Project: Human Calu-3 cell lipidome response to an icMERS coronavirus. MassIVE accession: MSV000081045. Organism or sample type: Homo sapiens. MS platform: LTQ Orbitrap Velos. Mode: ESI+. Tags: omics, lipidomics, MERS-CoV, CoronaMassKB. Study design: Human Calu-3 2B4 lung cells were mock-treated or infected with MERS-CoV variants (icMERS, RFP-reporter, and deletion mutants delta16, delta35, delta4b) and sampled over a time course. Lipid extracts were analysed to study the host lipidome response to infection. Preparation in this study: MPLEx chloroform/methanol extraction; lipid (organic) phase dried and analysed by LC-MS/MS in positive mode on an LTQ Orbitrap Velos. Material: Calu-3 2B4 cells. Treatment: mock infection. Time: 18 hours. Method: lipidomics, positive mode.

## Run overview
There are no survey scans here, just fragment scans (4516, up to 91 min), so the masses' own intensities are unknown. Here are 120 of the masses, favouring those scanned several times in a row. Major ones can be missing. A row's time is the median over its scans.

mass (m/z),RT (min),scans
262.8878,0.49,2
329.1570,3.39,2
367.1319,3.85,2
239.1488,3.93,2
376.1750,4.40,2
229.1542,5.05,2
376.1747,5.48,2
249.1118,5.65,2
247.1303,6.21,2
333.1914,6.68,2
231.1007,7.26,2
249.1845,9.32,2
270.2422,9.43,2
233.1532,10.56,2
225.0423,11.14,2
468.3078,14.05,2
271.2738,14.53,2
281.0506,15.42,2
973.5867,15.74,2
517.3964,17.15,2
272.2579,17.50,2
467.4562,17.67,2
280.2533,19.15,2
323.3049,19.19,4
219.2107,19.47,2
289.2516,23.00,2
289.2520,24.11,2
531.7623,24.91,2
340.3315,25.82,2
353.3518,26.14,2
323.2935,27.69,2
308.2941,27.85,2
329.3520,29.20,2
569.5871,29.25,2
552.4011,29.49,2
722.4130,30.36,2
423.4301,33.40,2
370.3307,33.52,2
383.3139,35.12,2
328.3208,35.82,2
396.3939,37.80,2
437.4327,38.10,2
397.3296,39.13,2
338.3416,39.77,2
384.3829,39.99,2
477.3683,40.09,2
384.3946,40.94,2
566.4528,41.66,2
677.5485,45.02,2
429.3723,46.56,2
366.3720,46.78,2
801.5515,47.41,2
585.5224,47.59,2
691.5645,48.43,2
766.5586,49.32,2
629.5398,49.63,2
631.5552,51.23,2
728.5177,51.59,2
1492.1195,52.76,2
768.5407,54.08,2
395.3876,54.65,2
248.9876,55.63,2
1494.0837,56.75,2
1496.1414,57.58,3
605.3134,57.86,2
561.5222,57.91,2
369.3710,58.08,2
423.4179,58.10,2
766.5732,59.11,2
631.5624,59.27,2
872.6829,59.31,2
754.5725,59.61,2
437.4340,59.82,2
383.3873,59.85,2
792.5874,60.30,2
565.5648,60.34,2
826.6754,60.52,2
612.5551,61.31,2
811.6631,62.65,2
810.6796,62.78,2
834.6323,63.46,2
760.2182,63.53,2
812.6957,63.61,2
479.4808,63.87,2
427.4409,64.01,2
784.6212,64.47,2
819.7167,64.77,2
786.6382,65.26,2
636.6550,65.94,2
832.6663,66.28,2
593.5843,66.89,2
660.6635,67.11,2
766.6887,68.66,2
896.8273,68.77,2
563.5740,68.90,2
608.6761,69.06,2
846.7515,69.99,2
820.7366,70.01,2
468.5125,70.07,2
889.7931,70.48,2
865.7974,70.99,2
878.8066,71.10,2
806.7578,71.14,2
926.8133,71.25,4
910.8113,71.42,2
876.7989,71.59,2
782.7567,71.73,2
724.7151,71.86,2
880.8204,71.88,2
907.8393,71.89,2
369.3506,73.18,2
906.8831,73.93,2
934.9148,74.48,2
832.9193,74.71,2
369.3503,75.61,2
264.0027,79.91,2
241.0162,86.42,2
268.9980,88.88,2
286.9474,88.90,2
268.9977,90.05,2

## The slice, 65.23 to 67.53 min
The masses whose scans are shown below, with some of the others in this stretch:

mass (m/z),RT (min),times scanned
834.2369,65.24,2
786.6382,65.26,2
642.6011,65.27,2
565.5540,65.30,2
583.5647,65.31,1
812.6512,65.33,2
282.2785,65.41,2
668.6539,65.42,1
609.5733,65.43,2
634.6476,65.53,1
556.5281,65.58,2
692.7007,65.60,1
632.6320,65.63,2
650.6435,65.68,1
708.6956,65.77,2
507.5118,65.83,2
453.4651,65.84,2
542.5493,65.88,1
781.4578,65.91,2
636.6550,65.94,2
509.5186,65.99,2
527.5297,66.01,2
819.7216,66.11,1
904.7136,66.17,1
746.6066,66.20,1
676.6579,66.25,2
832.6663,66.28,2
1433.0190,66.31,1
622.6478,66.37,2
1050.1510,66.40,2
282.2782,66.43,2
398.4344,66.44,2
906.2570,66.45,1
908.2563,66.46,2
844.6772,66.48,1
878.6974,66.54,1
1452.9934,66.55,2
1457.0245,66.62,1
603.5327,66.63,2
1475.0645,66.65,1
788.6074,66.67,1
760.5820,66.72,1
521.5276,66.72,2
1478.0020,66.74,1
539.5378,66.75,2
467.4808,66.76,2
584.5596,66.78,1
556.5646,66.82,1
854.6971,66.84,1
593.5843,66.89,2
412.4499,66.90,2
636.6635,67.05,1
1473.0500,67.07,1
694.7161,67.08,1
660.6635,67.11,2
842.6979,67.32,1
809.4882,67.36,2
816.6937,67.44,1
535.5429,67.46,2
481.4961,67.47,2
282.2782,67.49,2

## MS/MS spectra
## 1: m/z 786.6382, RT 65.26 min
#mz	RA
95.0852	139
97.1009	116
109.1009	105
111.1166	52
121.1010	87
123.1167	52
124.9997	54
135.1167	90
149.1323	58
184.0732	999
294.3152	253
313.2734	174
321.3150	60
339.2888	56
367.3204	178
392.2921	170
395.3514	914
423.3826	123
The ion is C45H89NO7P+. Class: Glycerophospholipids.
Peaks:
- 95.0852: C7H11+
- 97.1009: C7H13+
- 109.1009: C8H13+
- 111.1166: C8H15+
- 121.1010: C9H13+
- 123.1167: C9H15+
- 124.9997: C2H6O4P+
- 135.1167: C10H15+
- 149.1323: C11H17+
- 184.0732: C5H15NO4P+
- 294.3152: C20H40N+
- 313.2734: C19H37O3+
- 321.3150: C22H41O+
- 339.2888: C21H39O3+
- 367.3204: C23H43O3+
- 392.2921: C20H43NO4P+
- 395.3514: C25H47O3+
- 423.3826: C27H51O3+

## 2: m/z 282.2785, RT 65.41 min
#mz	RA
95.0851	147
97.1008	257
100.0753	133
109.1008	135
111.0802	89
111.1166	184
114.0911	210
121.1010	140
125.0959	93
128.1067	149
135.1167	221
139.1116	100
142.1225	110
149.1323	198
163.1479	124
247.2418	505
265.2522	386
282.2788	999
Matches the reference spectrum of FA 18:1 amide: C18H35NO, ion [M+H]+.
Peaks:
- 95.0851: C7H11+
- 97.1008: C7H13+
- 100.0753: C5H10NO+
- 109.1008: C8H13+
- 111.0802: C7H11O+
- 111.1166: C8H15+
- 114.0911: C6H12NO+
- 121.1010: C9H13+
- 125.0959: C8H13O+
- 128.1067: C7H14NO+
- 135.1167: C10H15+
- 139.1116: C9H15O+
- 142.1225: C8H16NO+
- 149.1323: C11H17+
- 247.2418: C18H31+ loss of H2O + NH3
- 265.2522: C18H33O+ loss of NH3
- 282.2788: precursor

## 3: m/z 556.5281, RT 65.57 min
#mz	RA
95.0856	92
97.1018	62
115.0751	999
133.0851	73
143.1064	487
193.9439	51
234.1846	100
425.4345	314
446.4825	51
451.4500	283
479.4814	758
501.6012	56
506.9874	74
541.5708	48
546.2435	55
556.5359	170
Tentative composition C34H70NO4+. Class: Fatty Acyls.
Peaks:
- 95.0856: C7H11+
- 97.1018: C7H13+
- 115.0751: C6H11O2+
- 143.1064: C8H15O2+
- 234.1846: C15H24NO+
- 425.4345: C28H57O2+
- 451.4500: C30H59O2+
- 479.4814: C32H63O2+ loss of C2H7NO2

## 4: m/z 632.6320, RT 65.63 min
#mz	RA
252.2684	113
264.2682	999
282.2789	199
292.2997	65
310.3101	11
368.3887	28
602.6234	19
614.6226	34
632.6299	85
Fragments are those of a ceramide. Mass fits Cer 18:1;O2/24:0, C42H83NO3, as [M+H-H2O]+.
Peaks:
- 252.2684: C17H34N+
- 264.2682: C18H34N+
- 282.2789: C18H36NO+
- 292.2997: C20H38N+
- 632.6299: precursor

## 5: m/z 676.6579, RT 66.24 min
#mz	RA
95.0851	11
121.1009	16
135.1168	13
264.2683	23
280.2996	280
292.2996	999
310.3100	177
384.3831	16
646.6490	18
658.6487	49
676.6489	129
Ion C44H86NO3+, likely [M+H]+ of C44H85NO3; structure open.
Peaks:
- 280.2996: C19H38N+
- 292.2996: C20H38N+
- 310.3100: C20H40NO+
- 658.6487: C44H84NO2+ loss of H2O

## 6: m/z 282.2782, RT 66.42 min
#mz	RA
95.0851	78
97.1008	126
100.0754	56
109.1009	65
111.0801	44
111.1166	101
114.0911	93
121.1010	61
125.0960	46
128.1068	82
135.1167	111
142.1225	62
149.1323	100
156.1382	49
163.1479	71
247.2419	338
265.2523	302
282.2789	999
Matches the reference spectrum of FA 18:1 amide: C18H35NO, ion [M+H]+.
Peaks:
- 95.0851: C7H11+
- 97.1008: C7H13+
- 100.0754: C5H10NO+
- 109.1009: C8H13+
- 111.0801: C7H11O+
- 111.1166: C8H15+
- 114.0911: C6H12NO+
- 121.1010: C9H13+
- 125.0960: C8H13O+
- 128.1068: C7H14NO+
- 135.1167: C10H15+
- 142.1225: C8H16NO+
- 149.1323: C11H17+
- 156.1382: C9H18NO+
- 247.2419: C18H31+ loss of H2O + NH3
- 265.2523: C18H33O+ loss of NH3
- 282.2789: precursor

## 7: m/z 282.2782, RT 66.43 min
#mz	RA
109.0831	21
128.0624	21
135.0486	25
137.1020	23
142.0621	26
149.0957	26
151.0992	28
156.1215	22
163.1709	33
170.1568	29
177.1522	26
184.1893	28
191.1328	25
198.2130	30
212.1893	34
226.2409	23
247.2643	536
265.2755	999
Ion C18H36NO+, likely [M+H]+ of C18H35NO; structure open. This scan alone may not settle the call.

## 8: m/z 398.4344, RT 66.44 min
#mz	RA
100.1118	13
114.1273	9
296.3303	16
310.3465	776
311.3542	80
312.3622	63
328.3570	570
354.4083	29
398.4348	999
The ion is C26H56NO+.
Peaks:
- 310.3465: C21H44N+ loss of C5H12O
- 312.3622: C21H46N+ loss of C5H10O
- 328.3570: C21H46NO+ loss of C5H10
- 398.4348: precursor

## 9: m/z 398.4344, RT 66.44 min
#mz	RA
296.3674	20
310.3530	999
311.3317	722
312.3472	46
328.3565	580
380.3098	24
Tentative composition C26H56NO+.
Peaks:
- 311.3317: C21H43O+ loss of C5H13N
- 328.3565: C21H46NO+ loss of C5H10

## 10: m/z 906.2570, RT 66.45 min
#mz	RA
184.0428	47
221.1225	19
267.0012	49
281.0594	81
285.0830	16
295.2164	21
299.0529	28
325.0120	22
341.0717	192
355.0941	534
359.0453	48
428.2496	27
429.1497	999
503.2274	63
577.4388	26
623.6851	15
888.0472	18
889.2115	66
Reads as siloxane background ion. This scan alone may not settle the call.

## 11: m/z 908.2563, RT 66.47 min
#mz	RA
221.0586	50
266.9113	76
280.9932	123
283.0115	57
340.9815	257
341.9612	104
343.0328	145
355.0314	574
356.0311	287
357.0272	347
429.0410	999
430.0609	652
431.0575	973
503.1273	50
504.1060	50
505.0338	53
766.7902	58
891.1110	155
Reads as siloxane background ion. This scan alone may not settle the call.

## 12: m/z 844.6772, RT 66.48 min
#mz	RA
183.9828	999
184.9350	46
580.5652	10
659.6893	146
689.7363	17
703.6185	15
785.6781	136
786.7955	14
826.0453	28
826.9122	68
Tentative composition C48H95NO8P+. This scan alone may not settle the call. Some main peaks are unassigned, so the spectrum may be mixed.

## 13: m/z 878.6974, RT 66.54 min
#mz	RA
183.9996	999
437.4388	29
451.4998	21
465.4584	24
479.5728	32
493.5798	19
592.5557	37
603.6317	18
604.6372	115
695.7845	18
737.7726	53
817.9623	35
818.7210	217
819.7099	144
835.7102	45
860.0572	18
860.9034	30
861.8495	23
A weak lead: PC 44:3, C52H98NO8P, [M+H-H2O]+.
Peaks:
- 183.9996: C3H7NO6P+
- 604.6372: C41H82NO+

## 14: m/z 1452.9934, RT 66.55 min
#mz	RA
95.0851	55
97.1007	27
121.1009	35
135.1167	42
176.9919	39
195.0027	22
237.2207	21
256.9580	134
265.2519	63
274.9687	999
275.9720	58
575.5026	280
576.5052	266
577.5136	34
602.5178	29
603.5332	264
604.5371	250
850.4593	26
A weak lead: CL 70:4, C79H146O17P2, [M+Na]+. What was isolated is the M+1 isotope of that ion.

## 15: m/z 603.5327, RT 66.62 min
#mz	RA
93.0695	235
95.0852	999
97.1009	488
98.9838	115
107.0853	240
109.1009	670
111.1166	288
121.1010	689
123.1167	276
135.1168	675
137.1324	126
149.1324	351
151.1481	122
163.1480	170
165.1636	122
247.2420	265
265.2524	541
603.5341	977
Ion C39H71O4+, likely [M+H-H2O]+ of C39H72O5; structure open. Class: Glycerolipids.
Peaks:
- 93.0695: C7H9+
- 95.0852: C7H11+
- 97.1009: C7H13+
- 107.0853: C8H11+
- 109.1009: C8H13+
- 111.1166: C8H15+
- 121.1010: C9H13+
- 123.1167: C9H15+
- 135.1168: C10H15+
- 137.1324: C10H17+
- 149.1324: C11H17+
- 151.1481: C11H19+
- 163.1480: C12H19+
- 165.1636: C12H21+
- 247.2420: C18H31+
- 265.2524: C18H33O+
- 603.5341: precursor

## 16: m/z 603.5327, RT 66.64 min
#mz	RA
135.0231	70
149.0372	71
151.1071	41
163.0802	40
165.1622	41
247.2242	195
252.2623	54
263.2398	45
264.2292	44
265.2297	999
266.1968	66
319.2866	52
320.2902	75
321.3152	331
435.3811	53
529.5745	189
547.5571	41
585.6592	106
Tentative composition C39H71O4+.

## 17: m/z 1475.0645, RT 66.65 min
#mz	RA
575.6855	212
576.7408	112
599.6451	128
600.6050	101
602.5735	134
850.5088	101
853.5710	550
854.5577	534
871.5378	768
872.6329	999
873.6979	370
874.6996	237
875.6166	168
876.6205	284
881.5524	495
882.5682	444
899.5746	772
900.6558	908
Tentative composition C81H154NO17P2+. Some main peaks are unassigned, so the spectrum may be mixed.

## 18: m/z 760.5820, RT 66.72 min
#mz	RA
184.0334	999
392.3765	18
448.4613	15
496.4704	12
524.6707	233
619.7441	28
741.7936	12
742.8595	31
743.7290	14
The ion is C42H83NO8P+. This scan alone may not settle the call.

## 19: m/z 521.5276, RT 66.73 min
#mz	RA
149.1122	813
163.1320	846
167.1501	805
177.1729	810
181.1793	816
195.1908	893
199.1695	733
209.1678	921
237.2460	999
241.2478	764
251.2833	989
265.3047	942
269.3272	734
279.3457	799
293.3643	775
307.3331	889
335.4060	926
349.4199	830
Reads as inorganic or metal-containing ion. This scan alone may not settle the call.

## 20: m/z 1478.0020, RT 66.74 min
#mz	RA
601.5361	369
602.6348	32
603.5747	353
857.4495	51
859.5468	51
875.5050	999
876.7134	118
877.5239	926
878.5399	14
Tentative composition C81H148NaO17P2+. This scan alone may not settle the call. Some main peaks are unassigned, so the spectrum may be mixed.

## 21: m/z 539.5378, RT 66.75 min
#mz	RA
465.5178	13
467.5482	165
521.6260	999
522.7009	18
Reads as inorganic or metal-containing ion.

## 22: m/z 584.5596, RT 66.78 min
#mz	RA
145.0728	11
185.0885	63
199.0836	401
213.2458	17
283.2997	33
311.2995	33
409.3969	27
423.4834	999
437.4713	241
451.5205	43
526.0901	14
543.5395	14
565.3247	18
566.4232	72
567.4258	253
Tentative composition C36H74NO4+.

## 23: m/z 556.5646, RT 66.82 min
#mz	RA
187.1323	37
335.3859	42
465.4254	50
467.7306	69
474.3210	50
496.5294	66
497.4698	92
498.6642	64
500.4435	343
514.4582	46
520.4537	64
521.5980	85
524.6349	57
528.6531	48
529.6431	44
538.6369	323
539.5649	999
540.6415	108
Tentative composition C35H74NO3+.

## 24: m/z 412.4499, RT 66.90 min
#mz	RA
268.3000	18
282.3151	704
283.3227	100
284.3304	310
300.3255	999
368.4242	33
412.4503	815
Ion C27H58NO+, likely [M]+ of C27H58NO; structure open. Class: Organonitrogen compounds.
Peaks:
- 282.3151: C19H40N+
- 284.3304: C19H42N+
- 300.3255: C19H42NO+
- 412.4503: precursor

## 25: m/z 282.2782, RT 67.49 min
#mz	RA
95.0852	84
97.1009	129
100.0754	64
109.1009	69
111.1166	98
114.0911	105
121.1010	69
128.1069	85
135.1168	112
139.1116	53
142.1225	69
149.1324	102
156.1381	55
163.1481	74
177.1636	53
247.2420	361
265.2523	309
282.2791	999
[M+H]+ of FA 18:1 amide, C18H35NO; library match, given at the level the spectrum supports.
Peaks:
- 95.0852: C7H11+
- 97.1009: C7H13+
- 100.0754: C5H10NO+
- 109.1009: C8H13+
- 111.1166: C8H15+
- 114.0911: C6H12NO+
- 121.1010: C9H13+
- 128.1069: C7H14NO+
- 135.1168: C10H15+
- 139.1116: C9H15O+
- 142.1225: C8H16NO+
- 149.1324: C11H17+
- 156.1381: C9H18NO+
- 247.2420: C18H31+ loss of H2O + NH3
- 265.2523: C18H33O+ loss of NH3
- 282.2791: precursor

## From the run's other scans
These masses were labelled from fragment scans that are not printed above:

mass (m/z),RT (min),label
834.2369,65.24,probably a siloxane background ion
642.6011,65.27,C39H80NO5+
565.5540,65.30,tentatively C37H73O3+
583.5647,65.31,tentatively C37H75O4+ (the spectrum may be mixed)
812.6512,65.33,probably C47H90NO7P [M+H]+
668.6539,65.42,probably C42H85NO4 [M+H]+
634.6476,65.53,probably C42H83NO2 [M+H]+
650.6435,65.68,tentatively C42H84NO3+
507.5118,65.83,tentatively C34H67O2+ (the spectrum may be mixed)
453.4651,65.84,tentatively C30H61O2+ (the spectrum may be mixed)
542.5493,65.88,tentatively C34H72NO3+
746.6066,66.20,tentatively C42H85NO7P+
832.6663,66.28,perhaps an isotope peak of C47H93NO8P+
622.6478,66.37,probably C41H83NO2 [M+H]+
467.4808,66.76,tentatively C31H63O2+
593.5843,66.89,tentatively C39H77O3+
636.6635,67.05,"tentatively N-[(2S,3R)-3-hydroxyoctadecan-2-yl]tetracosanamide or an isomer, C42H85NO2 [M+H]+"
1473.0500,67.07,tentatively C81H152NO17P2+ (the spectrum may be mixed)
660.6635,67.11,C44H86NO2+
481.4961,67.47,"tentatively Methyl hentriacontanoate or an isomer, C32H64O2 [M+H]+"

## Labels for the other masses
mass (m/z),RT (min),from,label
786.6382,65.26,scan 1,C45H89NO7P+
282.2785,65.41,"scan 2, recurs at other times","putatively FA 18:1 amide, C18H35NO [M+H]+, usually a lab contaminant (perhaps background, or a peak's tail)"
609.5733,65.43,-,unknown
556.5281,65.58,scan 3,tentatively C34H70NO4+
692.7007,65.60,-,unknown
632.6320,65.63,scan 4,"Cer 18:1;O2/24:0, C42H83NO3 [M+H-H2O]+"
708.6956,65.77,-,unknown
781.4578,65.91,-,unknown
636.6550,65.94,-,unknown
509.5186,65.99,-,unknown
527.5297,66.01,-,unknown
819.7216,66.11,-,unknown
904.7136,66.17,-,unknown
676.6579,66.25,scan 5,probably C44H85NO3 [M+H]+
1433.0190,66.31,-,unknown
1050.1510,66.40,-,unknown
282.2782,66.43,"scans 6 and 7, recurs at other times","putatively FA 18:1 amide, C18H35NO [M+H]+, usually a lab contaminant (perhaps background, or a peak's tail)"
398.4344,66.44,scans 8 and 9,C26H56NO+
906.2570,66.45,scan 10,probably a siloxane background ion
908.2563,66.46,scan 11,probably a siloxane background ion
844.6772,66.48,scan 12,tentatively C48H95NO8P+ (the spectrum may be mixed)
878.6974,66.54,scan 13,"tentatively PC 44:3, C52H98NO8P [M+H-H2O]+"
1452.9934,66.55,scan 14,perhaps an isotope peak of C79H146NaO17P2+
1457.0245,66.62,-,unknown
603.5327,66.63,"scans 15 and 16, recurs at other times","probably C39H72O5 [M+H-H2O]+ (perhaps background, or a peak's tail)"
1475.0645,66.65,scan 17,tentatively C81H154NO17P2+ (the spectrum may be mixed)
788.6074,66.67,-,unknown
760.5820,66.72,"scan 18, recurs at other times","probably C42H83NO8P+ (perhaps background, or a peak's tail)"
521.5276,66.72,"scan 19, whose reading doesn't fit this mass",unknown
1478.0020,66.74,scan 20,tentatively C81H148NaO17P2+ (the spectrum may be mixed)
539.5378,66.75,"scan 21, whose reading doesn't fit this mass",unknown
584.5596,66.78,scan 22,tentatively C36H74NO4+
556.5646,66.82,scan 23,tentatively C35H74NO3+
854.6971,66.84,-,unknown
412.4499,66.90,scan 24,probably C27H58NO [M]+
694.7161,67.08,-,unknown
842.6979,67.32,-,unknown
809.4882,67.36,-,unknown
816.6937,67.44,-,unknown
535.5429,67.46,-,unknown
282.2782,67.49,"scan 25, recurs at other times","putatively FA 18:1 amide, C18H35NO [M+H]+, usually a lab contaminant (perhaps background, or a peak's tail)"